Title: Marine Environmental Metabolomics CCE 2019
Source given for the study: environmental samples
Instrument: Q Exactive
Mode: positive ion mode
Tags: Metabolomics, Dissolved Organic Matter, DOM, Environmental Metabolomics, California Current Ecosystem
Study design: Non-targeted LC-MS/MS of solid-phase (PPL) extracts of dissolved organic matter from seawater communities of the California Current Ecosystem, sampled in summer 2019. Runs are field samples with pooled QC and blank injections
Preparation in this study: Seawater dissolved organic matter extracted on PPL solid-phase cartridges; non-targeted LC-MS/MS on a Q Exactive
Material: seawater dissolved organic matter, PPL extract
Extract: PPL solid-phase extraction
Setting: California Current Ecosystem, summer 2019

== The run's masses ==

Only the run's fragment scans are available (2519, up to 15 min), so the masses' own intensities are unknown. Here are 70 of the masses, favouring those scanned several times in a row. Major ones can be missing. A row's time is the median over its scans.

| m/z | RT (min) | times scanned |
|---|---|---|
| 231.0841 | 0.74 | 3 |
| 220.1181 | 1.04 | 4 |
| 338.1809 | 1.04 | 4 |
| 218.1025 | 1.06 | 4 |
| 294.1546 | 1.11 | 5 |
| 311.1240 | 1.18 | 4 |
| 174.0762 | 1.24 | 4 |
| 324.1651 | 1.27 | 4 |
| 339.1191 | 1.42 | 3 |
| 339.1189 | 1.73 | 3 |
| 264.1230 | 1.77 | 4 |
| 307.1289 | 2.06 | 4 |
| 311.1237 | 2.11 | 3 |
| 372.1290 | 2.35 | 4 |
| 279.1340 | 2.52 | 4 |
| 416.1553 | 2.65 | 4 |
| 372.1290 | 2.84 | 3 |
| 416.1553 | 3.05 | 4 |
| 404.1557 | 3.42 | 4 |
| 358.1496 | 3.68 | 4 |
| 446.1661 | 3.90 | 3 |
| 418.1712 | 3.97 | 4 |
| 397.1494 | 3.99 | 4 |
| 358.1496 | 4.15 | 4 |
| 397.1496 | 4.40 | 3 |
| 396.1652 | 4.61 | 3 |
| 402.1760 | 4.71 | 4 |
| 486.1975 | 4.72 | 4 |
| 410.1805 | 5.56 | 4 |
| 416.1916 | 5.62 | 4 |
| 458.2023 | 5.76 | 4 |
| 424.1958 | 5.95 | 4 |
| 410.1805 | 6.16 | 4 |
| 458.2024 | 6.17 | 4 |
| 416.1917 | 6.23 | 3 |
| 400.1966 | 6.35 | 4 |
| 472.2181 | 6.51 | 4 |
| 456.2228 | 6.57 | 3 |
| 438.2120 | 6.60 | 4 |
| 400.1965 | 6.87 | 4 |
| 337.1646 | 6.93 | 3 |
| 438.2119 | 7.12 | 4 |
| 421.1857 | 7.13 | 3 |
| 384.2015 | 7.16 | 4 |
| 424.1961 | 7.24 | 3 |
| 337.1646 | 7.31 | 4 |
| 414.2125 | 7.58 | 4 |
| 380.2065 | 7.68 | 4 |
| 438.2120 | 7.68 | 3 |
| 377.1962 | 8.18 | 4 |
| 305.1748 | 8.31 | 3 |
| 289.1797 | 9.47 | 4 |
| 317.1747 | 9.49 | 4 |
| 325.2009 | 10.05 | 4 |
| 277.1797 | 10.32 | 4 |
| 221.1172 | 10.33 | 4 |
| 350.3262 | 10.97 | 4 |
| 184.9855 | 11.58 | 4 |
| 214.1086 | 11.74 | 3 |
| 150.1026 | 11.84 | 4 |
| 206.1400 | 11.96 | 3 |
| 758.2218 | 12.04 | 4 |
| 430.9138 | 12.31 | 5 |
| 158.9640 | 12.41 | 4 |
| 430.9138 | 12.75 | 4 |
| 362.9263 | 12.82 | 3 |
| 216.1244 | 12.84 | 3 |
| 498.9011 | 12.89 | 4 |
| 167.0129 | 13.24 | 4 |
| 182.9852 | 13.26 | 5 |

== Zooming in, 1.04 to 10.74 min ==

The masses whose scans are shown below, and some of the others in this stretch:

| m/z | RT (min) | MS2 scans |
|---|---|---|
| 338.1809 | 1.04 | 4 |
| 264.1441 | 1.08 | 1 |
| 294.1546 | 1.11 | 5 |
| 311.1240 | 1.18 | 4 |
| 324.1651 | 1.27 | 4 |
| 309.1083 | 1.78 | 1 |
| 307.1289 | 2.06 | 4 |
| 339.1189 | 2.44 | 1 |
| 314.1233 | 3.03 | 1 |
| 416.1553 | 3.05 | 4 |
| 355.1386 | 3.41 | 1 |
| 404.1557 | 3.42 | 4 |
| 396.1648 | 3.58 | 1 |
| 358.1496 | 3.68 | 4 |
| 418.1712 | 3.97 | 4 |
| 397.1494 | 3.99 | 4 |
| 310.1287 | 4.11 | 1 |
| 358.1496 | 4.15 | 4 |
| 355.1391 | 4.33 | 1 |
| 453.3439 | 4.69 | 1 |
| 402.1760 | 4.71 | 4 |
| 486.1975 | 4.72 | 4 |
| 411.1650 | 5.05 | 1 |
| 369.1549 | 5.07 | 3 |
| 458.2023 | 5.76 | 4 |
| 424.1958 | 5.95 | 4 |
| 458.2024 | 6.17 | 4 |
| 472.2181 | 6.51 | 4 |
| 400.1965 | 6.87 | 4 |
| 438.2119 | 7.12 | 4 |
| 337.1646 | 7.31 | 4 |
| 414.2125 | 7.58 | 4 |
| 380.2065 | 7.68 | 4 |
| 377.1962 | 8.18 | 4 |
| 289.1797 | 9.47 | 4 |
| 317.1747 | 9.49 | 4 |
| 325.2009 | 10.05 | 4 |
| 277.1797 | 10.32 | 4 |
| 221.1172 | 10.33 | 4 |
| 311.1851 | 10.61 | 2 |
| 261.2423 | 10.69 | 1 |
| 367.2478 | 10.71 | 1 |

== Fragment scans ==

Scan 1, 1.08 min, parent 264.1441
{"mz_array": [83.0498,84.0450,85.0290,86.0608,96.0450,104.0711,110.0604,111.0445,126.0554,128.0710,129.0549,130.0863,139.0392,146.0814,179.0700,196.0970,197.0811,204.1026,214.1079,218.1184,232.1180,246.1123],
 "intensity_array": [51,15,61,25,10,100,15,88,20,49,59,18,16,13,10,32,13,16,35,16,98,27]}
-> Likely formula C11H21NO6 ([M+H]+, ion C11H22NO6+). Confidence 0.95. Class: Organooxygen compounds.
Fragment ions:
  m/z 83.0498 C5H7O+ (loss of C6H15NO5)
  m/z 84.0450 C4H6NO+ (loss of C7H16O5)
  m/z 85.0290 C4H5O2+ (loss of C7H17NO4)
  m/z 86.0608 C4H8NO+ (loss of C7H14O5)
  m/z 96.0450 C5H6NO+
  m/z 104.0711 C4H10NO2+ (loss of C7H12O4)
  m/z 110.0604 C6H8NO+
  m/z 111.0445 C6H7O2+
  m/z 126.0554 C6H8NO2+
  m/z 128.0710 C6H10NO2+ (loss of C5H12O4)
  m/z 129.0549 C6H9O3+ (loss of C5H13NO3)
  m/z 130.0863 C6H12NO2+ (loss of C5H10O4)
  m/z 139.0392 C7H7O3+
  m/z 146.0814 C6H12NO3+ (loss of C5H10O3)
  m/z 179.0700 C10H11O3+
  m/z 196.0970 C10H14NO3+
  m/z 197.0811 C10H13O4+
  m/z 214.1079 C10H16NO4+
  m/z 232.1180 C10H18NO5+ (loss of CH4O)

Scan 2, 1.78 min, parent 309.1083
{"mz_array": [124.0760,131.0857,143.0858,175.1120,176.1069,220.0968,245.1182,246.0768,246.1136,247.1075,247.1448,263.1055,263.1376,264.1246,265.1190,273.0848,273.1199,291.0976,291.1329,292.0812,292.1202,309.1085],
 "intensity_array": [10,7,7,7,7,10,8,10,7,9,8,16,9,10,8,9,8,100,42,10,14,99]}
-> The ion is C14H17N2O6+. Confidence 1.00.
Fragment ions:
  m/z 124.0760 C7H10NO+ (loss of C7H7NO5)
  m/z 131.0857 C10H11+ (loss of C4H6N2O6)
  m/z 143.0858 C11H11+ (loss of C3H6N2O6)
  m/z 175.1120 C12H15O+ (loss of C2H2N2O5)
  m/z 176.1069 C11H14NO+ (loss of C3H3NO5)
  m/z 220.0968 C12H14NO3+ (loss of C2H3NO3)
  m/z 246.0768 C13H12NO4+ (loss of CH5NO2)
  m/z 247.1075 C13H15N2O3+ (loss of CH2O3)
  m/z 265.1190 C13H17N2O4+ (loss of CO2)
  m/z 291.0976 C14H15N2O5+ (loss of H2O)
  m/z 309.1085 precursor

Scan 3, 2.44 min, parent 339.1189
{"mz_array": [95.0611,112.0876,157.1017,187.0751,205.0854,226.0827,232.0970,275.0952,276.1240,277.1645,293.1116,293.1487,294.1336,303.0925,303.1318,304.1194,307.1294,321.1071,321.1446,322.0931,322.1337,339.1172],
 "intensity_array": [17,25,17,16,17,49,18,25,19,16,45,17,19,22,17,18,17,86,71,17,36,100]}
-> The ion is C15H19N2O7+. A better scan would help confirm this.

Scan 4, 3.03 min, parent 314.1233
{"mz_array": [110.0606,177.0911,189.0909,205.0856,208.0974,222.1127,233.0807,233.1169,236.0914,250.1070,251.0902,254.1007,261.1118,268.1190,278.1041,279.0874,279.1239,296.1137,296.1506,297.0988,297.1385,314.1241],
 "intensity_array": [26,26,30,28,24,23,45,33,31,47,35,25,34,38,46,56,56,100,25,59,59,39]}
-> Best ion formula, uncertain: C14H20NO7+. Confidence 0.84.
Fragment ions:
  m/z 110.0606 C6H8NO+
  m/z 177.0911 C11H13O2+ (loss of C3H7NO5)
  m/z 189.0909 C12H13O2+ (loss of C2H7NO5)
  m/z 205.0856 C12H13O3+ (loss of C2H7NO4)
  m/z 208.0974 C11H14NO3+ (loss of C3H6O4)
  m/z 222.1127 C12H16NO3+ (loss of C2H4O4)
  m/z 233.0807 C13H13O4+
  m/z 268.1190 C13H18NO5+ (loss of CH2O2)
  m/z 278.1041 C14H16NO5+ (loss of 2 H2O)
  m/z 279.0874 C14H15O6+ (loss of H2O + NH3)
  m/z 296.1137 C14H18NO6+ (loss of H2O)
  m/z 314.1241 precursor

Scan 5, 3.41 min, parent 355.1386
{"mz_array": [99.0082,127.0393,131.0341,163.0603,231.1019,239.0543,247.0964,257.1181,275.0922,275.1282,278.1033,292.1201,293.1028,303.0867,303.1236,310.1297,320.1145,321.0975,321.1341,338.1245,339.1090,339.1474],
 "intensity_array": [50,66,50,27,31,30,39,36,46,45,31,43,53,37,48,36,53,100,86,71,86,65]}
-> The ion is C17H23O8+. Confidence 0.97.
Fragment ions:
  m/z 99.0082 C4H3O3+
  m/z 127.0393 C6H7O3+
  m/z 131.0341 C5H7O4+
  m/z 163.0603 C6H11O5+ (loss of C11H12O3)
  m/z 231.1019 C14H15O3+ (loss of C3H8O5)
  m/z 247.0964 C14H15O4+ (loss of C3H8O4)
  m/z 257.1181 C16H17O3+
  m/z 275.0922 C15H15O5+
  m/z 275.1282 C16H19O4+ (loss of CH4O4)
  m/z 293.1028 C15H17O6+ (loss of C2H6O2)
  m/z 303.0867 C16H15O6+
  m/z 321.0975 C16H17O7+
  m/z 339.1090 C16H19O8+ (loss of CH4)

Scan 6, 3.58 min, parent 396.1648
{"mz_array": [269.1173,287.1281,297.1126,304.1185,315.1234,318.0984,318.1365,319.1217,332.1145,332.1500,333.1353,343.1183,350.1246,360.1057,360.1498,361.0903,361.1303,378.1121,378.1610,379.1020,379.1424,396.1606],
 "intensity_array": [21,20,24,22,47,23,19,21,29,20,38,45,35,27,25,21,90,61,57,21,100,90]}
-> Losses from the precursor: C2H6O to 350.1246, CH2O2 + H2O to 332.1500.

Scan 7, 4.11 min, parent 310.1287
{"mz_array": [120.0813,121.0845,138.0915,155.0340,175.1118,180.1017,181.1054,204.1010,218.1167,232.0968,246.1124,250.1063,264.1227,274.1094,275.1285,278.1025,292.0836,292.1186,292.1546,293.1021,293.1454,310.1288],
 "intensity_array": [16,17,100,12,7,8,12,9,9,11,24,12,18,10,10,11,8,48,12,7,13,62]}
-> The ion is C15H20NO6+. Confidence 1.00.
Fragment ions:
  m/z 120.0813 C8H10N+ (loss of C7H10O6)
  m/z 138.0915 C8H12NO+ (loss of C7H8O5)
  m/z 155.0340 C7H7O4+ (loss of C8H13NO2)
  m/z 175.1118 C12H15O+ (loss of C3H5NO5)
  m/z 180.1017 C10H14NO2+ (loss of C5H6O4)
  m/z 232.0968 C13H14NO3+ (loss of C2H6O3)
  m/z 246.1124 C14H16NO3+ (loss of CH2O2 + H2O)
  m/z 278.1025 C14H16NO5+ (loss of CH4O)
  m/z 292.1186 C15H18NO5+ (loss of H2O)
  m/z 293.1021 C15H17O6+ (loss of NH3)
  m/z 310.1288 precursor

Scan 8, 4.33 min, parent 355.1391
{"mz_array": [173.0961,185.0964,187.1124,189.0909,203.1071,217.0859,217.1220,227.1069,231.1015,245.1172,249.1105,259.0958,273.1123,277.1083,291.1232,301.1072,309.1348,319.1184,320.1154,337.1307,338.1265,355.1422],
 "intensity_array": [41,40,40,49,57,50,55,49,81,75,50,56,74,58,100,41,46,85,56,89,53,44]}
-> Likely formula C17H22O8 ([M+H]+, ion C17H23O8+). Confidence 0.94.
Fragment ions:
  m/z 185.0964 C13H13O+ (loss of C4H10O7)
  m/z 187.1124 C13H15O+ (loss of C4H8O7)
  m/z 189.0909 C12H13O2+ (loss of C5H10O6)
  m/z 203.1071 C13H15O2+ (loss of C4H8O6)
  m/z 217.0859 C13H13O3+ (loss of C4H10O5)
  m/z 217.1220 C14H17O2+ (loss of C3H6O6)
  m/z 227.1069 C15H15O2+
  m/z 231.1015 C14H15O3+ (loss of C3H8O5)
  m/z 245.1172 C15H17O3+ (loss of C2H6O5)
  m/z 273.1123 C16H17O4+
  m/z 277.1083 C15H17O5+ (loss of C2H6O3)
  m/z 291.1232 C16H19O5+ (loss of CH2O2 + H2O)
  m/z 301.1072 C17H17O5+ (loss of 3 H2O)
  m/z 309.1348 C16H21O6+ (loss of CH2O2)
  m/z 319.1184 C17H19O6+ (loss of 2 H2O)
  m/z 355.1422 precursor

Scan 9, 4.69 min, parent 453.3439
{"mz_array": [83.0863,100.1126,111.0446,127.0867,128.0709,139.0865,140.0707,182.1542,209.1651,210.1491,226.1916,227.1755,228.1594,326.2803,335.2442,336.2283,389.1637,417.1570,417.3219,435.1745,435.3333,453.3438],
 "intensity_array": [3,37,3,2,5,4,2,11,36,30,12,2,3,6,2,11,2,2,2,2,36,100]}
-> The ion is C24H45N4O4+. Confidence 1.00. Class: Lactams.
Fragment ions:
  m/z 83.0863 C6H11+
  m/z 100.1126 C6H14N+
  m/z 111.0446 C6H7O2+
  m/z 127.0867 C6H11N2O+
  m/z 128.0709 C6H10NO2+
  m/z 139.0865 C7H11N2O+
  m/z 140.0707 C7H10NO2+
  m/z 182.1542 C11H20NO+
  m/z 209.1651 C12H21N2O+
  m/z 210.1491 C12H20NO2+
  m/z 226.1916 C12H24N3O+
  m/z 227.1755 C12H23N2O2+
  m/z 228.1594 C12H22NO3+
  m/z 326.2803 C18H36N3O2+ (loss of C6H9NO2)
  m/z 335.2442 C18H31N4O2+ (loss of C6H14O2)
  m/z 336.2283 C18H30N3O3+ (loss of C6H15NO)
  m/z 435.3333 C24H43N4O3+ (loss of H2O)
  m/z 453.3438 precursor

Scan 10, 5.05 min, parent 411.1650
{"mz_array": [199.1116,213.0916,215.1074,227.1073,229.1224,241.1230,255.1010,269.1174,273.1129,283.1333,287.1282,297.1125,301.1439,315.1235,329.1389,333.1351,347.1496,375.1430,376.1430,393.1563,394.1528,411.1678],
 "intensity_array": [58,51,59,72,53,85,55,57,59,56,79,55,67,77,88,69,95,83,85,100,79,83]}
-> Likely formula C20H26O9 ([M+H]+, ion C20H27O9+). Confidence 0.93.
Fragment ions:
  m/z 199.1116 C14H15O+
  m/z 213.0916 C14H13O2+ (loss of C6H14O7)
  m/z 215.1074 C14H15O2+ (loss of C6H12O7)
  m/z 227.1073 C15H15O2+ (loss of C5H12O7)
  m/z 229.1224 C15H17O2+ (loss of C5H10O7)
  m/z 241.1230 C16H17O2+ (loss of C4H10O7)
  m/z 269.1174 C17H17O3+
  m/z 273.1129 C16H17O4+ (loss of C4H10O5)
  m/z 283.1333 C18H19O3+
  m/z 287.1282 C17H19O4+ (loss of C3H8O5)
  m/z 297.1125 C18H17O4+
  m/z 301.1439 C18H21O4+ (loss of C2H6O5)
  m/z 315.1235 C18H19O5+
  m/z 329.1389 C19H21O5+
  m/z 333.1351 C18H21O6+ (loss of C2H6O3)
  m/z 347.1496 C19H23O6+ (loss of CH2O2 + H2O)
  m/z 393.1563 C20H25O8+ (loss of H2O)
  m/z 411.1678 precursor

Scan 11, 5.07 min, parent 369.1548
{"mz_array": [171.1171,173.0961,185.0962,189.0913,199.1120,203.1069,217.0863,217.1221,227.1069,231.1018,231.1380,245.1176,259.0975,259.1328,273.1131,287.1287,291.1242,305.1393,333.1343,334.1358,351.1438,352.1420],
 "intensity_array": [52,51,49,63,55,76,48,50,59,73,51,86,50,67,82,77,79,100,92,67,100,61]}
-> Likely formula C18H24O8 ([M+H]+, ion C18H25O8+). Confidence 0.95.
Fragment ions:
  m/z 171.1171 C13H15+ (loss of C5H10O8)
  m/z 185.0962 C13H13O+ (loss of C5H12O7)
  m/z 189.0913 C12H13O2+ (loss of C6H12O6)
  m/z 199.1120 C14H15O+ (loss of C4H10O7)
  m/z 203.1069 C13H15O2+ (loss of C5H10O6)
  m/z 217.0863 C13H13O3+ (loss of C5H12O5)
  m/z 217.1221 C14H17O2+ (loss of C4H8O6)
  m/z 227.1069 C15H15O2+
  m/z 231.1018 C14H15O3+ (loss of C4H10O5)
  m/z 231.1380 C15H19O2+ (loss of C3H6O6)
  m/z 245.1176 C15H17O3+ (loss of C3H8O5)
  m/z 259.0975 C15H15O4+
  m/z 259.1328 C16H19O3+ (loss of C2H6O5)
  m/z 273.1131 C16H17O4+
  m/z 287.1287 C17H19O4+
  m/z 291.1242 C16H19O5+ (loss of C2H6O3)
  m/z 305.1393 C17H21O5+ (loss of CH2O2 + H2O)
  m/z 333.1343 C18H21O6+ (loss of 2 H2O)
  m/z 351.1438 C18H23O7+ (loss of H2O)

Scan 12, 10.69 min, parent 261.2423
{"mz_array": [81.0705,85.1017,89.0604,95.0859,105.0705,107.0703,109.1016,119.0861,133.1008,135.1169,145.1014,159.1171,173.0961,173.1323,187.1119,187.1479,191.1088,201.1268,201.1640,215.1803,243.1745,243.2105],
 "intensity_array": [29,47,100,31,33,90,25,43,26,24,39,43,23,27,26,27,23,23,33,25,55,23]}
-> Likely formula C15H32O3 ([M+H]+, ion C15H33O3+).

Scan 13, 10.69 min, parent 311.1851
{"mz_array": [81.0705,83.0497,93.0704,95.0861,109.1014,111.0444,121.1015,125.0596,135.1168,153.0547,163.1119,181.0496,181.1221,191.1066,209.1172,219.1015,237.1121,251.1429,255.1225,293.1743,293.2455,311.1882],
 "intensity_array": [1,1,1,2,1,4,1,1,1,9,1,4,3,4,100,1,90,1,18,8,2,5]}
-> Likely formula C17H26O5 ([M+H]+, ion C17H27O5+). Confidence 0.83.
Fragment ions:
  m/z 111.0444 C6H7O2+
  m/z 153.0547 C8H9O3+ (loss of C9H18O2)
  m/z 181.0496 C9H9O4+ (loss of C8H18O)
  m/z 191.1066 C12H15O2+ (loss of C5H12O3)
  m/z 209.1172 C12H17O3+ (loss of C5H10O2)
  m/z 237.1121 C13H17O4+ (loss of C4H10O)
  m/z 255.1225 C13H19O5+ (loss of C4H8)
  m/z 311.1882 precursor

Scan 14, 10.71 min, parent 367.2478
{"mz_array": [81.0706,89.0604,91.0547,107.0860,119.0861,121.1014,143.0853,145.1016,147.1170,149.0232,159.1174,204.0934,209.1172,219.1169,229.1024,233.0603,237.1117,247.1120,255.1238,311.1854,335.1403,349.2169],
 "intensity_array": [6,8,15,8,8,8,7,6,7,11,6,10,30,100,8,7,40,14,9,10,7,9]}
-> Best ion formula, uncertain: C21H35O5+. A better scan would help confirm this.

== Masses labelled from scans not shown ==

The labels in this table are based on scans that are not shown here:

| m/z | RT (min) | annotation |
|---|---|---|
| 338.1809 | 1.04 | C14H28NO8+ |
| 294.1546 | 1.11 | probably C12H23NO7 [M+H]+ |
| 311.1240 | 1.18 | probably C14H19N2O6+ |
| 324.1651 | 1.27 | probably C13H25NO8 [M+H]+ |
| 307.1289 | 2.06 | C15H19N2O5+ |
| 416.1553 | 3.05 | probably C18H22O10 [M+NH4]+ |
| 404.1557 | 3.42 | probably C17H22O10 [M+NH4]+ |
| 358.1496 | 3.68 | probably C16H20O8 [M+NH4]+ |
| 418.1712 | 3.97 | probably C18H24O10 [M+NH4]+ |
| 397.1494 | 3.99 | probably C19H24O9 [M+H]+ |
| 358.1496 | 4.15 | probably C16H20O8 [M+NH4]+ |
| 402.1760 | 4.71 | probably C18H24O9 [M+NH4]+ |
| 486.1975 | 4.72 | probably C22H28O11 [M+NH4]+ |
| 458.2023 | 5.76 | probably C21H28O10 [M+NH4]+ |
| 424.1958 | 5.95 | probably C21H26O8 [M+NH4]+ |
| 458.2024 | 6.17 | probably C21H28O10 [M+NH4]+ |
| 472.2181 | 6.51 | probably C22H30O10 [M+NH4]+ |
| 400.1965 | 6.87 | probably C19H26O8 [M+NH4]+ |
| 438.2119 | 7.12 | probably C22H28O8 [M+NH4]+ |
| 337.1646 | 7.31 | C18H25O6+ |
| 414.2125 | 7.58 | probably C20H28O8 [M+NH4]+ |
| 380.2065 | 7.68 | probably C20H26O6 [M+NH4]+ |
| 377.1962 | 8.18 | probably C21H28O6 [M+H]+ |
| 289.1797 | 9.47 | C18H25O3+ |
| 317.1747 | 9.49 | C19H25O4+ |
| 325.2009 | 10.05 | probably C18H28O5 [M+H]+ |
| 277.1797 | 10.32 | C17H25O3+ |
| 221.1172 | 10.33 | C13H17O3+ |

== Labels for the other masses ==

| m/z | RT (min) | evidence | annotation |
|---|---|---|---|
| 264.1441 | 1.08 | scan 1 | probably C11H21NO6 [M+H]+ |
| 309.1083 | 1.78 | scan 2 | C14H17N2O6+ |
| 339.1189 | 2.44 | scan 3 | probably C15H19N2O7+ |
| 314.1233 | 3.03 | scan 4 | tentatively C14H20NO7+ |
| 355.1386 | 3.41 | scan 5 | C17H23O8+ |
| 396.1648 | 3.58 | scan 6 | unassigned |
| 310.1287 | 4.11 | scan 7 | C15H20NO6+ |
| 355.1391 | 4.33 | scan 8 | probably C17H22O8 [M+H]+ |
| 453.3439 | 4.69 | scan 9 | C24H45N4O4+ |
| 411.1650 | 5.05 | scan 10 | probably C20H26O9 [M+H]+ |
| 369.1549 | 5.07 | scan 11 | probably C18H24O8 [M+H]+ |
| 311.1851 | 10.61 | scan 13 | probably C17H26O5 [M+H]+ |
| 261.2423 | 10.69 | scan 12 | probably C15H32O3 [M+H]+ |
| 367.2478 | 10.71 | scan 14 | tentatively C21H35O5+ |